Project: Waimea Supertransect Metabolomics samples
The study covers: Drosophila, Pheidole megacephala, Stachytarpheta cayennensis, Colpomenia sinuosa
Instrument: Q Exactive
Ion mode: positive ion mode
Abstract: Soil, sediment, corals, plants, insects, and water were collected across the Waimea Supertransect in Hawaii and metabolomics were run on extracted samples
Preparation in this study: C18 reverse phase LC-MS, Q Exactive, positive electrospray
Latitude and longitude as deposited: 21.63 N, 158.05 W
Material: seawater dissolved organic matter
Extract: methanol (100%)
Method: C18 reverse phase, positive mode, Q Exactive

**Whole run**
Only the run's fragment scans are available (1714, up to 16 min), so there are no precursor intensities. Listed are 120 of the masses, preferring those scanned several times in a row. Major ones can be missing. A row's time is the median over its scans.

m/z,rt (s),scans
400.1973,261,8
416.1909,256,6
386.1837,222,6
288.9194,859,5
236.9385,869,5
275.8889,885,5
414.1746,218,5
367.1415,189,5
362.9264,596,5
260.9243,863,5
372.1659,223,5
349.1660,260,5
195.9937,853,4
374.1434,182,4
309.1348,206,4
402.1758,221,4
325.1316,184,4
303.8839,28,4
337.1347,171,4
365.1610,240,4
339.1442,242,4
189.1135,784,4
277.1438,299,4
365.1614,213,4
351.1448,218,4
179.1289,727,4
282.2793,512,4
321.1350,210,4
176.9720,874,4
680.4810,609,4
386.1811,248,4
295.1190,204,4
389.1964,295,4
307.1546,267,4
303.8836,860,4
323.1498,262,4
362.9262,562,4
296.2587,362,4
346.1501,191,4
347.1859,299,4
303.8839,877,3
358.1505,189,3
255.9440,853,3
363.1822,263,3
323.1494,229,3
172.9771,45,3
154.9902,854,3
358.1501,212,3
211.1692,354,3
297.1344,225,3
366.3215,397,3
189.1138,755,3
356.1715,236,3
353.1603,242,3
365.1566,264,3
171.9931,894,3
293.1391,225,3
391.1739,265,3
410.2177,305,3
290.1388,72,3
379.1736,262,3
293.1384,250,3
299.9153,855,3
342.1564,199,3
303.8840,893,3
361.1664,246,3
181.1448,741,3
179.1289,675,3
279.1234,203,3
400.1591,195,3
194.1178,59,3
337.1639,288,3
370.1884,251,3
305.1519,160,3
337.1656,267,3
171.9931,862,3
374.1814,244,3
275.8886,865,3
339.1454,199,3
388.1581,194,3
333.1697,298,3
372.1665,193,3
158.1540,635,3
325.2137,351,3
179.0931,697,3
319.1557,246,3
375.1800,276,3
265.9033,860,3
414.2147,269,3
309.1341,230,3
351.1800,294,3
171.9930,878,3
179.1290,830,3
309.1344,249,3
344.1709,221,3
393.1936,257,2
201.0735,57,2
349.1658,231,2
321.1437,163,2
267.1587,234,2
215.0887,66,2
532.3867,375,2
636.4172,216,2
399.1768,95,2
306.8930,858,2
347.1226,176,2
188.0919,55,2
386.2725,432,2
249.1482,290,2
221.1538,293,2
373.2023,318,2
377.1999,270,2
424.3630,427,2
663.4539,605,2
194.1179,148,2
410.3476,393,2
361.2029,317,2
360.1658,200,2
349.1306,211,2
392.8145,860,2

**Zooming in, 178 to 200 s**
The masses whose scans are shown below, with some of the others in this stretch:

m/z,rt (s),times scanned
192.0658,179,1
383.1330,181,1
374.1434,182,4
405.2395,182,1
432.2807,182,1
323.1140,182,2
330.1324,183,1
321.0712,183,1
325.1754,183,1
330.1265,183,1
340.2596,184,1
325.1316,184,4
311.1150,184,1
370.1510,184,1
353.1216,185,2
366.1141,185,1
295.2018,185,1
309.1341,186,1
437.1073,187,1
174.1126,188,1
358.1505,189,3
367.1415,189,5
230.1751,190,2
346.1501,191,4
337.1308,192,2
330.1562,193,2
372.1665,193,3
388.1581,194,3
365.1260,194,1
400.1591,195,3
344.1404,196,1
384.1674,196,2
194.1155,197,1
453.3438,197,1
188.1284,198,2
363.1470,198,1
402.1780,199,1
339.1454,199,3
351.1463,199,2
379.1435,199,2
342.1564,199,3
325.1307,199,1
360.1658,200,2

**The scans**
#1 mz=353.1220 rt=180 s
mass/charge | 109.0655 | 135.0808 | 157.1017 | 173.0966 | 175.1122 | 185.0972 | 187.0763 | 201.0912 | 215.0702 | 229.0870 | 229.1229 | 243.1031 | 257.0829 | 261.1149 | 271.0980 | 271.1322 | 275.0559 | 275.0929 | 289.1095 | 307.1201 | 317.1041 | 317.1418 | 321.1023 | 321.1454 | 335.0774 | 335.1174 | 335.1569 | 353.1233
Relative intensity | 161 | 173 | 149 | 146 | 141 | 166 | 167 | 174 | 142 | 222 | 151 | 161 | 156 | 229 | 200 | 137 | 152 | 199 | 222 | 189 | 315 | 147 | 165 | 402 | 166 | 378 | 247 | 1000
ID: Tentative composition C17H21O8+. A better scan would help confirm this. Estimated probability 0.57.
Annotated peaks: 353.1233 precursor | 317.1041 C17H17O6+ (2 H2O lost) | 307.1201 C16H19O6+ (CH2O2 lost) | 289.1095 C16H17O5+ (CH2O2 + H2O lost) | 275.0929 C15H15O5+ (C2H6O3 lost) | 275.0559 C14H11O6+ | 271.0980 C16H15O4+ | 257.0829 C15H13O4+ | 243.1031 C15H15O3+ | 229.1229 C15H17O2+ | 229.0870 C14H13O3+ | 215.0702 C13H11O3+ | 201.0912 C13H13O2+ | 187.0763 C12H11O2+ | 185.0972 C13H13O+ | 175.1122 C12H15O+ | 173.0966 C12H13O+ | 157.1017 C12H13+ | 135.0808 C9H11O+ | 109.0655 C7H9O+

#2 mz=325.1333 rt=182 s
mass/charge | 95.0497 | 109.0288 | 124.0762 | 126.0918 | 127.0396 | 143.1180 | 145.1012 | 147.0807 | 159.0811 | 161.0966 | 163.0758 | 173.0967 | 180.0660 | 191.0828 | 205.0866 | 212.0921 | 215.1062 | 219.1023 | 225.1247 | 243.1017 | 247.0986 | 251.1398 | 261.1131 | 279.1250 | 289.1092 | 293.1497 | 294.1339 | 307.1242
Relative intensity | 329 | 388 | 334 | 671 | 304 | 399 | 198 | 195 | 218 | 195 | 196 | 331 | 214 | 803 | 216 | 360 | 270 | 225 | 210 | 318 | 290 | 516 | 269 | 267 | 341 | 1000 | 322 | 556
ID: Reads as metal adduct ion. Estimated probability 0.57.

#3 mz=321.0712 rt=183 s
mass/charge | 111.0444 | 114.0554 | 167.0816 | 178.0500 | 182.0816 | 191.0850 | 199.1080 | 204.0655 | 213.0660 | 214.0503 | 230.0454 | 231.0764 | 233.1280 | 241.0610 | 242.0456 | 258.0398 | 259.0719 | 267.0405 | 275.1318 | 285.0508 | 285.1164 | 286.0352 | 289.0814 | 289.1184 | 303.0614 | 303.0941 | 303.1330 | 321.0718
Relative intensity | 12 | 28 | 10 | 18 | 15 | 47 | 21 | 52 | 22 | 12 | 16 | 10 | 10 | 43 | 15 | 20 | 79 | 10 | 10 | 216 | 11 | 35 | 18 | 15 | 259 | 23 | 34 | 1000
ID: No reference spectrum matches. Formula candidates: C14H13N2O7+, score 0.54; C15H14FN2O3S+, score 0.41. The first would be C14H12N2O7 as [M+H]+. Assuming C14H13N2O7+: fragment formulas: 303.0614 C14H11N2O6+, 286.0352 C14H8NO6+, 285.0508 C14H9N2O5+, 259.0719 C13H11N2O4+, 258.0398 C13H8NO5+, 242.0456 C13H8NO4+, 241.0610 C13H9N2O3+, 230.0454 C12H8NO4+, 214.0503 C12H8NO3+, 213.0660 C12H9N2O2+, 204.0655 C11H10NO3+, 178.0500 C9H8NO3+, 114.0554 C5H8NO2+, 111.0444 C6H7O2+. Losses from the precursor: H2O to 303.0614, H2O + NH3 to 286.0352, 2 H2O to 285.0508.

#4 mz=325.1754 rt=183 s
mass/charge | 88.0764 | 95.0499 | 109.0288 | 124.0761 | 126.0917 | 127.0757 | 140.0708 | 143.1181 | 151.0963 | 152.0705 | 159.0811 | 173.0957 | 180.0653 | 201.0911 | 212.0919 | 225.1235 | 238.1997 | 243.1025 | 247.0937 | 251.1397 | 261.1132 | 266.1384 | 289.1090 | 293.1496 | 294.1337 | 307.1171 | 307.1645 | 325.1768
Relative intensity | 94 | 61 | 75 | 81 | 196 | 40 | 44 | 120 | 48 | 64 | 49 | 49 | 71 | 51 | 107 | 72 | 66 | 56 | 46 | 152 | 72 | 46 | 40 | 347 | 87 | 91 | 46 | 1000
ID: Tentative composition C16H25N2O5+. This ion alone may not settle the call. Estimated probability 0.53.
Annotated peaks: 325.1768 precursor | 294.1337 C15H20NO5+ (CH5N lost) | 293.1496 C15H21N2O4+ (CH4O lost) | 261.1132 C15H17O4+ | 251.1397 C13H19N2O3+ (C3H6O2 lost) | 243.1025 C15H15O3+ | 225.1235 C11H17N2O3+ | 212.0919 C10H14NO4+ | 201.0911 C13H13O2+ | 180.0653 C9H10NO3+ | 159.0811 C11H11O+ | 152.0705 C8H10NO2+ | 151.0963 C6H15O4+ | 143.1181 C7H15N2O+ | 140.0708 C7H10NO2+ | 127.0757 C7H11O2+ | 126.0917 C7H12NO+ | 124.0761 C7H10NO+ | 109.0288 C6H5O2+ | 95.0499 C6H7O+ | 88.0764 C4H10NO+

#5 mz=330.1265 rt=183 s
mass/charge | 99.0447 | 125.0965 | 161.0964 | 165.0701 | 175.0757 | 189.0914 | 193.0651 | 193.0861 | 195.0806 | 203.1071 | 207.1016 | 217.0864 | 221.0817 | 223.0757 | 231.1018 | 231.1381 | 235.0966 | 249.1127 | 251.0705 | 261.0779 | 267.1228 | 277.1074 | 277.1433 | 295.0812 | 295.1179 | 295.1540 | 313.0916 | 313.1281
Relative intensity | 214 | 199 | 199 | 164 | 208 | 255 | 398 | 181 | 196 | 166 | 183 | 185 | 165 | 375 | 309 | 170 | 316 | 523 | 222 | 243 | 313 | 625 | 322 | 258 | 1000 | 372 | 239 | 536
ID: Probably not a sample metabolite as such: calcium adduct ion, CaC13H26N2O3S+. Estimated probability 0.51.

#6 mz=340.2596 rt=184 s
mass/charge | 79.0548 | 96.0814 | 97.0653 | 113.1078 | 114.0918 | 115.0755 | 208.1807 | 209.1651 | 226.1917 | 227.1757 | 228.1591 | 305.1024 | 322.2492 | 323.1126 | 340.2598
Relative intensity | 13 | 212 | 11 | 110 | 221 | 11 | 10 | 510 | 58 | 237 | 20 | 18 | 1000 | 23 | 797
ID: [M+H]+ of C18H33N3O3, probably O=C1CCCCCNC(=O)CCCCCNC(=O)CCCCCN1. Estimated probability 0.75. Class: Lactams.
Chance of each structure for C18H33N3O3 [M+H]+: O=C1CCCCCNC(=O)CCCCCNC(=O)CCCCCN1 (75%) | other (25%)
Annotated peaks: 340.2598 precursor | 322.2492 C18H32N3O2+ (H2O lost) | 227.1757 C12H23N2O2+ | 226.1917 C12H24N3O+ | 209.1651 C12H21N2O+ | 114.0918 C6H12NO+ | 113.1078 C6H13N2+ | 96.0814 C6H10N+

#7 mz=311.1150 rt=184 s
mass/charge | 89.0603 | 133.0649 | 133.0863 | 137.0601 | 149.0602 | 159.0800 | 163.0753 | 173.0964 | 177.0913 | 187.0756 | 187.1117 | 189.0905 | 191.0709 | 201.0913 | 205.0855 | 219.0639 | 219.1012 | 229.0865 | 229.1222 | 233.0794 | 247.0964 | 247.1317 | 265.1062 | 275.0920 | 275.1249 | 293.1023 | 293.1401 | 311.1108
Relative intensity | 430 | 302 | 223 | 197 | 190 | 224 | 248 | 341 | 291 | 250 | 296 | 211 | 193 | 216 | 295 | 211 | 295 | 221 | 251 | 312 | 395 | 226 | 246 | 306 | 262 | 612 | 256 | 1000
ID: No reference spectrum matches. Formula: undetermined. Fragments with one fitting formula: 89.0603 C4H9O2+.

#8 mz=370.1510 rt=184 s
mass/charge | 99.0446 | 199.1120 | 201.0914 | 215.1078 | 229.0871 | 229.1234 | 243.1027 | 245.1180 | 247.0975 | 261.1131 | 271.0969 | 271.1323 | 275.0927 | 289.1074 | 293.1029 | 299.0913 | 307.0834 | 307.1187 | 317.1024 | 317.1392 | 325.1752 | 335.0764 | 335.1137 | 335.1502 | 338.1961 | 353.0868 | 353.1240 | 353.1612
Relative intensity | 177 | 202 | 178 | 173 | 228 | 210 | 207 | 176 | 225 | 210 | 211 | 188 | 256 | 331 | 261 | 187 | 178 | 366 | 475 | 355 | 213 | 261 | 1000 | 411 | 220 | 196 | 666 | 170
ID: Ion C17H24NO8+, likely [M+NH4]+ of C17H20O8; structure open. Estimated probability 0.83.
Annotated peaks: 353.1240 C17H21O8+ (NH3 lost) | 335.1137 C17H19O7+ (H2O + NH3 lost) | 317.1024 C17H17O6+ (2 H2O + NH3 lost) | 307.1187 C16H19O6+ (CH5NO2 lost) | 307.0834 C15H15O7+ | 299.0913 C17H15O5+ | 293.1029 C15H17O6+ (C2H7NO2 lost) | 289.1074 C16H17O5+ | 275.0927 C15H15O5+ | 271.0969 C16H15O4+ | 261.1131 C15H17O4+ | 247.0975 C14H15O4+ | 245.1180 C15H17O3+ | 243.1027 C15H15O3+ | 229.1234 C15H17O2+ | 229.0871 C14H13O3+ | 215.1078 C14H15O2+ | 201.0914 C13H13O2+ | 199.1120 C14H15O+ | 99.0446 C5H7O2+

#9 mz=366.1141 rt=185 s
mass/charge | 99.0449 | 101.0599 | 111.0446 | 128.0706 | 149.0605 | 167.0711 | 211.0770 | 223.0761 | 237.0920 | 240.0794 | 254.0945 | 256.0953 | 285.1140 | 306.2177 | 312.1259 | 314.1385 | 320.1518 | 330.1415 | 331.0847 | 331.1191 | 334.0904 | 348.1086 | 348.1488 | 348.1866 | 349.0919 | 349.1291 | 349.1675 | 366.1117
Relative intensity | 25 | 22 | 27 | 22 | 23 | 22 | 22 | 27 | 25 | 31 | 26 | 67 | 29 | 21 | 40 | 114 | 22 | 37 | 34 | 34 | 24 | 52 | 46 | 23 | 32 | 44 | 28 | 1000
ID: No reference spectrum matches. Formula: undetermined. Fragments with one fitting formula: 111.0446 C6H7O2+, 99.0449 C5H7O2+.

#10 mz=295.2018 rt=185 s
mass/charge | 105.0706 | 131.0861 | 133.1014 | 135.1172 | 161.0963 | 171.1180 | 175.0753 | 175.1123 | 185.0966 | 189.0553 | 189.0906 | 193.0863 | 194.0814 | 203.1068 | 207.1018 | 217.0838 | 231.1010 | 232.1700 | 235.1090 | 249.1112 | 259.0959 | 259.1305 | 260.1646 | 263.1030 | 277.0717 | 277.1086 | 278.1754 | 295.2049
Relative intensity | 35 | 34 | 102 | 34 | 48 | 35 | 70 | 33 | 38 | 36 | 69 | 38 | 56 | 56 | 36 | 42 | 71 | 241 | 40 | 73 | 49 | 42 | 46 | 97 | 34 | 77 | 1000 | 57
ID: Ion formula C16H27N2O3+; adduct and structure open. Estimated probability 0.98.
Annotated peaks: 295.2049 precursor | 278.1754 C16H24NO3+ (NH3 lost) | 260.1646 C16H22NO2+ (H2O + NH3 lost) | 232.1700 C15H22NO+ (CH5NO2 lost) | 203.1068 C13H15O2+ | 194.0814 C10H12NO3+ | 161.0963 C11H13O+ | 133.1014 C10H13+

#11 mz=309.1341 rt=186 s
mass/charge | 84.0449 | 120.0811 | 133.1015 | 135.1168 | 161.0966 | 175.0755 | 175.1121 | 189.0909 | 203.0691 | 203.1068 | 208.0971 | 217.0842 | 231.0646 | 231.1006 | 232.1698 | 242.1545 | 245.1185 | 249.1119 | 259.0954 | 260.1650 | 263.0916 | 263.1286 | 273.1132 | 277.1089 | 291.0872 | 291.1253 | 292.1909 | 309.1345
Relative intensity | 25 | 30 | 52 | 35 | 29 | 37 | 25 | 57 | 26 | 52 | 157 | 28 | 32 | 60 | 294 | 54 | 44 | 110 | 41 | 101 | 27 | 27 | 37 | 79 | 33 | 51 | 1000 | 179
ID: Tentative composition C16H21O6+. Much of the strong signal is not assigned to this ion.

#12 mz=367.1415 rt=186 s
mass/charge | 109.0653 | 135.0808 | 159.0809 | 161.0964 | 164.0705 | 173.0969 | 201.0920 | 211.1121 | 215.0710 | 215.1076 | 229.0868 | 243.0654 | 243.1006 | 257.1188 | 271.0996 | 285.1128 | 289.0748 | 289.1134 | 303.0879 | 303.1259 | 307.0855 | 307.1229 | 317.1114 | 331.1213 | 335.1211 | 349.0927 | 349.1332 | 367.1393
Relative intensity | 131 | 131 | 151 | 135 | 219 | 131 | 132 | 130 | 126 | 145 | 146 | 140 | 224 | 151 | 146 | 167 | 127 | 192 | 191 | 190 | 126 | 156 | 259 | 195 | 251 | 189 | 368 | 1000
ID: Tentative composition C18H23O8+.

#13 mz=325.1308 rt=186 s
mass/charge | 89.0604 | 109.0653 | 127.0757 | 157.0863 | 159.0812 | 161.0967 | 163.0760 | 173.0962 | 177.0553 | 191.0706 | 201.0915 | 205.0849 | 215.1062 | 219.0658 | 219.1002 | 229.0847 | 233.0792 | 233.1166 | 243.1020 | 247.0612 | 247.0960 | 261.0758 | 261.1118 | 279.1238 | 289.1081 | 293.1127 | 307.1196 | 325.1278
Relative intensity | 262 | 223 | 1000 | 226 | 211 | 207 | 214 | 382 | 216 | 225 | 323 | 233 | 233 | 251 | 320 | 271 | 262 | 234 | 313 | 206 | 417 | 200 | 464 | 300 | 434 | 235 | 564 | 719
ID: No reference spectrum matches. Formula candidates: C17H17N4O3+, score 0.52. The first would be C17H16N4O3 as [M+H]+. Assuming C17H17N4O3+: assigned product ions: 307.1196 C17H15N4O2+, 243.1020 C15H15O3+, 201.0915 C13H13O2+, 191.0706 C11H11O3+, 177.0553 C10H9O3+, 173.0962 C12H13O+, 163.0760 C10H11O2+, 161.0967 C11H13O+, 159.0812 C11H11O+, 127.0757 C7H11O2+, 109.0653 C7H9O+.

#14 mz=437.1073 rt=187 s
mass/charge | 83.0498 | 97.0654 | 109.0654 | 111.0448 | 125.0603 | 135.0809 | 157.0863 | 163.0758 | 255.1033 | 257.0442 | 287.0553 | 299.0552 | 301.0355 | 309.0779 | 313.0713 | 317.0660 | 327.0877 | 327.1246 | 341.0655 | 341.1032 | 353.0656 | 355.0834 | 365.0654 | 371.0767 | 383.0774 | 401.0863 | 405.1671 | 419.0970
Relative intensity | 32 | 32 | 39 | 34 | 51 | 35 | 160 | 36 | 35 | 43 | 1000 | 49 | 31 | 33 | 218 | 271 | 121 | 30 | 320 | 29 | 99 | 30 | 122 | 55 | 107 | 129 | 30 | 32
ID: Ion C20H21O11+, likely [M+H]+ of C20H20O11; structure open. Estimated probability 0.96.
Chance of each structure for C20H20O11 [M+H]+: Irisxanthone, COc1c(O)ccc2c(=O)c3c(O)c(C4OC(CO)C(O)C(O)C4O)c(O)cc3oc12 (20%) | 7-O-Methylmangiferin, COc1cc2c(=O)c3c(O)c(C4OC(CO)C(O)C(O)C4O)c(O)cc3oc2cc1O (9%) | Homomangiferin, COc1cc2oc3cc(O)c(O)cc3c(=O)c2c(O)c1C1OC(CO)C(O)C(O)C1O (4%) | other (67%)
Annotated peaks: 383.0774 C20H15O8+ (3 H2O lost) | 371.0767 C19H15O8+ | 365.0654 C20H13O7+ | 353.0656 C19H13O7+ | 341.0655 C18H13O7+ | 327.0877 C18H15O6+ | 317.0660 C16H13O7+ | 313.0713 C17H13O6+ | 299.0552 C16H11O6+ | 287.0553 C15H11O6+ | 157.0863 C8H13O3+ | 125.0603 C7H9O2+

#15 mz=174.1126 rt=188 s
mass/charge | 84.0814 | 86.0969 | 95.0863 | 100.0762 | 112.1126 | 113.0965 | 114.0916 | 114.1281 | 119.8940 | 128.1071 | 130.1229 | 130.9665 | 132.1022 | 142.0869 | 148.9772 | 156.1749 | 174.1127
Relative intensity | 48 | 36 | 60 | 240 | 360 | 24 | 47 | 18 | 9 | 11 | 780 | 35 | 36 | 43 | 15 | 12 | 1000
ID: Ion formula C8H16NO3+; adduct and structure open. Possibly formed in the source. Estimated probability 1.00.
Annotated peaks: 174.1127 precursor | 142.0869 C7H12NO2+ (CH4O lost) | 132.1022 C6H14NO2+ (C2H2O lost) | 130.1229 C7H16NO+ (CO2 lost) | 114.0916 C6H12NO+ (C2H4O2 lost) | 112.1126 C7H14N+ (CH2O3 lost) | 100.0762 C5H10NO+ (C3H6O2 lost) | 95.0863 C7H11+ (CH5NO3 lost) | 86.0969 C5H12N+ (C3H4O3 lost) | 84.0814 C5H10N+ (C3H6O3 lost)

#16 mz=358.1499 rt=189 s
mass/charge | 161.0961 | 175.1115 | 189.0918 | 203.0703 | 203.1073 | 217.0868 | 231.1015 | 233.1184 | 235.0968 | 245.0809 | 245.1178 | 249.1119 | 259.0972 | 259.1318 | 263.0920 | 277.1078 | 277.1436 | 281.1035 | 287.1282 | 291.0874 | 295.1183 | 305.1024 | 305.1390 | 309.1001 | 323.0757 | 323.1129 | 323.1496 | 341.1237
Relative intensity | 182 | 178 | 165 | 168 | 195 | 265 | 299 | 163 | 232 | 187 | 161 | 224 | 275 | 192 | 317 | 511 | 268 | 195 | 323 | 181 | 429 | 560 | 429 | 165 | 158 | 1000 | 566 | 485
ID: Ion C16H24NO8+, likely [M+NH4]+ of C16H20O8; structure open. Estimated probability 0.97.
Annotated peaks: 341.1237 C16H21O8+ (NH3 lost) | 323.1129 C16H19O7+ (H2O + NH3 lost) | 305.1024 C16H17O6+ (2 H2O + NH3 lost) | 295.1183 C15H19O6+ (CH5NO2 lost) | 291.0874 C15H15O6+ | 281.1035 C14H17O6+ (C2H7NO2 lost) | 277.1078 C15H17O5+ | 263.0920 C14H15O5+ | 259.0972 C15H15O4+ | 245.1178 C15H17O3+ | 245.0809 C14H13O4+ | 235.0968 C13H15O4+ | 233.1184 C14H17O3+ | 231.1015 C14H15O3+ | 217.0868 C13H13O3+ | 203.1073 C13H15O2+ | 189.0918 C12H13O2+ | 175.1115 C12H15O+ | 161.0961 C11H13O+

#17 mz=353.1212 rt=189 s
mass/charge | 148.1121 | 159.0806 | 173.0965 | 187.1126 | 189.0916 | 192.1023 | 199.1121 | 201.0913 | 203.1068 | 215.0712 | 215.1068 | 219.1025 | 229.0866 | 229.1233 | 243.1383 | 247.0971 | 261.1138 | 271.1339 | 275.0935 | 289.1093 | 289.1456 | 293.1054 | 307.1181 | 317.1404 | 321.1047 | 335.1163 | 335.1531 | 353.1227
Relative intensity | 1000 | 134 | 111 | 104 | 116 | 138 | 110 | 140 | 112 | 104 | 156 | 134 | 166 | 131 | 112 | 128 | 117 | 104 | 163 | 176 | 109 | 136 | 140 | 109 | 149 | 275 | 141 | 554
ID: Tentative composition C17H21O8+. A better scan would help confirm this. Estimated probability 0.79.
Annotated peaks: 353.1227 precursor | 307.1181 C16H19O6+ (CH2O2 lost) | 289.1093 C16H17O5+ (CH2O2 + H2O lost) | 275.0935 C15H15O5+ (C2H6O3 lost) | 261.1138 C15H17O4+ (C2H4O4 lost) | 247.0971 C14H15O4+ | 229.1233 C15H17O2+ | 229.0866 C14H13O3+ | 219.1025 C13H15O3+ | 215.1068 C14H15O2+ | 215.0712 C13H11O3+ | 203.1068 C13H15O2+ | 201.0913 C13H13O2+ | 199.1121 C14H15O+ | 189.0916 C12H13O2+ | 187.1126 C13H15O+ | 173.0965 C12H13O+ | 159.0806 C11H11O+

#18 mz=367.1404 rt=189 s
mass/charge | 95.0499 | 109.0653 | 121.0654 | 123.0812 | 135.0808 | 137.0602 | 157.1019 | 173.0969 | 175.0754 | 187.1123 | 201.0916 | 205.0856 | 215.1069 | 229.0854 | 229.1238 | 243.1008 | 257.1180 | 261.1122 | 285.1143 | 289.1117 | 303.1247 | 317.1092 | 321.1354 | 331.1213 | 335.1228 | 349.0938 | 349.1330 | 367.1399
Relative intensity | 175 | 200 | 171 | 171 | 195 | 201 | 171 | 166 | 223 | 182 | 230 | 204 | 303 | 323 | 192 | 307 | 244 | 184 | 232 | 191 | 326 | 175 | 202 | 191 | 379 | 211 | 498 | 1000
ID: Ion C18H23O8+, likely [M+H]+ of C18H22O8; structure open. A better scan would help confirm this. Estimated probability 0.79.
Chance of each structure for C18H22O8 [M+H]+: CC(O)C1OC(=O)CC2=C1C(O)C1OC(=O)C3(C)C(O)C4OC4C2(C)C13 (9%) | CC(O)c1oc(=O)cc2c1CC1OC(=O)C3(C)C(O)C(O)C(O)C2(C)C13 (in silico) (3%) | CC12CCC(O)C3(C)C4=CC(=O)OC(C(O)CO)C45OC5C(OC1=O)C23 (in silico) (3%) | other (85%)
Annotated peaks: 367.1399 precursor | 321.1354 C17H21O6+ (CH2O2 lost) | 303.1247 C17H19O5+ (CH2O2 + H2O lost) | 285.1143 C17H17O4+ | 261.1122 C15H17O4+ | 257.1180 C16H17O3+ | 229.1238 C15H17O2+ | 215.1069 C14H15O2+ | 201.0916 C13H13O2+ | 187.1123 C13H15O+ | 175.0754 C11H11O2+ | 173.0969 C12H13O+ | 157.1019 C12H13+ | 137.0602 C8H9O2+ | 135.0808 C9H11O+ | 123.0812 C8H11O+ | 121.0654 C8H9O+ | 109.0653 C7H9O+ | 95.0499 C6H7O+

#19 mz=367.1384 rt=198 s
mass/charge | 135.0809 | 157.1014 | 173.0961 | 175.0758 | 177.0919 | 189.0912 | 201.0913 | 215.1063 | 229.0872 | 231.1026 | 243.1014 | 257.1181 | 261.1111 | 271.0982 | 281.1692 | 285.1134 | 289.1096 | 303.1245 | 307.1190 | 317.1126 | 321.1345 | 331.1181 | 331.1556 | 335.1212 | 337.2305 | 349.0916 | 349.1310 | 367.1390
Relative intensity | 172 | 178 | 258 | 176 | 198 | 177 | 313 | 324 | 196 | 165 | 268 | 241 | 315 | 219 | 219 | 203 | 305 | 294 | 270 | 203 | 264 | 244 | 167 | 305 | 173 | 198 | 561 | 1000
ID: Ion formula C18H23O8+; adduct and structure open. Possibly formed in the source. Estimated probability 0.97.
Annotated peaks: 367.1390 precursor | 349.1310 C18H21O7+ (H2O lost) | 331.1181 C18H19O6+ (2 H2O lost) | 321.1345 C17H21O6+ (CH2O2 lost) | 307.1190 C16H19O6+ (C2H4O2 lost) | 303.1245 C17H19O5+ (CH2O2 + H2O lost) | 289.1096 C16H17O5+ (C2H6O3 lost) | 285.1134 C17H17O4+ | 271.0982 C16H15O4+ | 257.1181 C16H17O3+ | 243.1014 C15H15O3+ | 231.1026 C14H15O3+ | 229.0872 C14H13O3+ | 201.0913 C13H13O2+ | 189.0912 C12H13O2+ | 177.0919 C11H13O2+ | 175.0758 C11H11O2+ | 173.0961 C12H13O+ | 157.1014 C12H13+ | 135.0809 C9H11O+

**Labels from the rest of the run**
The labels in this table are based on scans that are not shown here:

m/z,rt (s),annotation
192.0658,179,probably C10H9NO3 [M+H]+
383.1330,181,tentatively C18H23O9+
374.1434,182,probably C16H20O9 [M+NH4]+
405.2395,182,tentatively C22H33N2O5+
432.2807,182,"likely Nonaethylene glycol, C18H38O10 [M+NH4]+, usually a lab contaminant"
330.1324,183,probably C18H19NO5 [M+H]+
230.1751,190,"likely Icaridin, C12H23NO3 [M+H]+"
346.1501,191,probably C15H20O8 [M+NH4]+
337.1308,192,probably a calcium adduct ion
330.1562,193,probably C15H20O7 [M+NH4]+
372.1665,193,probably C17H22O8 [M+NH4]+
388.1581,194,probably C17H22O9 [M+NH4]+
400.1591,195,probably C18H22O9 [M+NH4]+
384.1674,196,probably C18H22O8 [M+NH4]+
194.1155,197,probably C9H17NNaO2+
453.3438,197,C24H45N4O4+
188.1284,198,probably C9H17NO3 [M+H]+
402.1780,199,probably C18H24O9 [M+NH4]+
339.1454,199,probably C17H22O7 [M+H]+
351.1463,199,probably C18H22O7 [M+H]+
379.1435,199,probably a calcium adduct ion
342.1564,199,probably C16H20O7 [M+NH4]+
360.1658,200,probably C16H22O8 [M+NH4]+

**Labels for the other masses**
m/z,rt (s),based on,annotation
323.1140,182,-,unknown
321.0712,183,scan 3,unknown
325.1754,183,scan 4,tentatively C16H25N2O5+
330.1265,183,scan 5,probably a calcium adduct ion
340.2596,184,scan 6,"likely O=C1CCCCCNC(=O)CCCCCNC(=O)CCCCCN1, C18H33N3O3 [M+H]+, usually a lab contaminant"
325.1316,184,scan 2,probably a metal adduct ion
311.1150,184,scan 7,unknown
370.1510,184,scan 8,probably C17H20O8 [M+NH4]+
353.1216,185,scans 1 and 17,tentatively C17H21O8+
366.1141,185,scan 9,unknown
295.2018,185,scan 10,C16H27N2O3+
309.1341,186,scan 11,tentatively C16H21O6+ (the spectrum may be mixed)
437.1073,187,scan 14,probably C20H20O11 [M+H]+
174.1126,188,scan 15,C8H16NO3+
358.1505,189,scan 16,probably C16H20O8 [M+NH4]+
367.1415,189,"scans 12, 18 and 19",probably C18H22O8 [M+H]+
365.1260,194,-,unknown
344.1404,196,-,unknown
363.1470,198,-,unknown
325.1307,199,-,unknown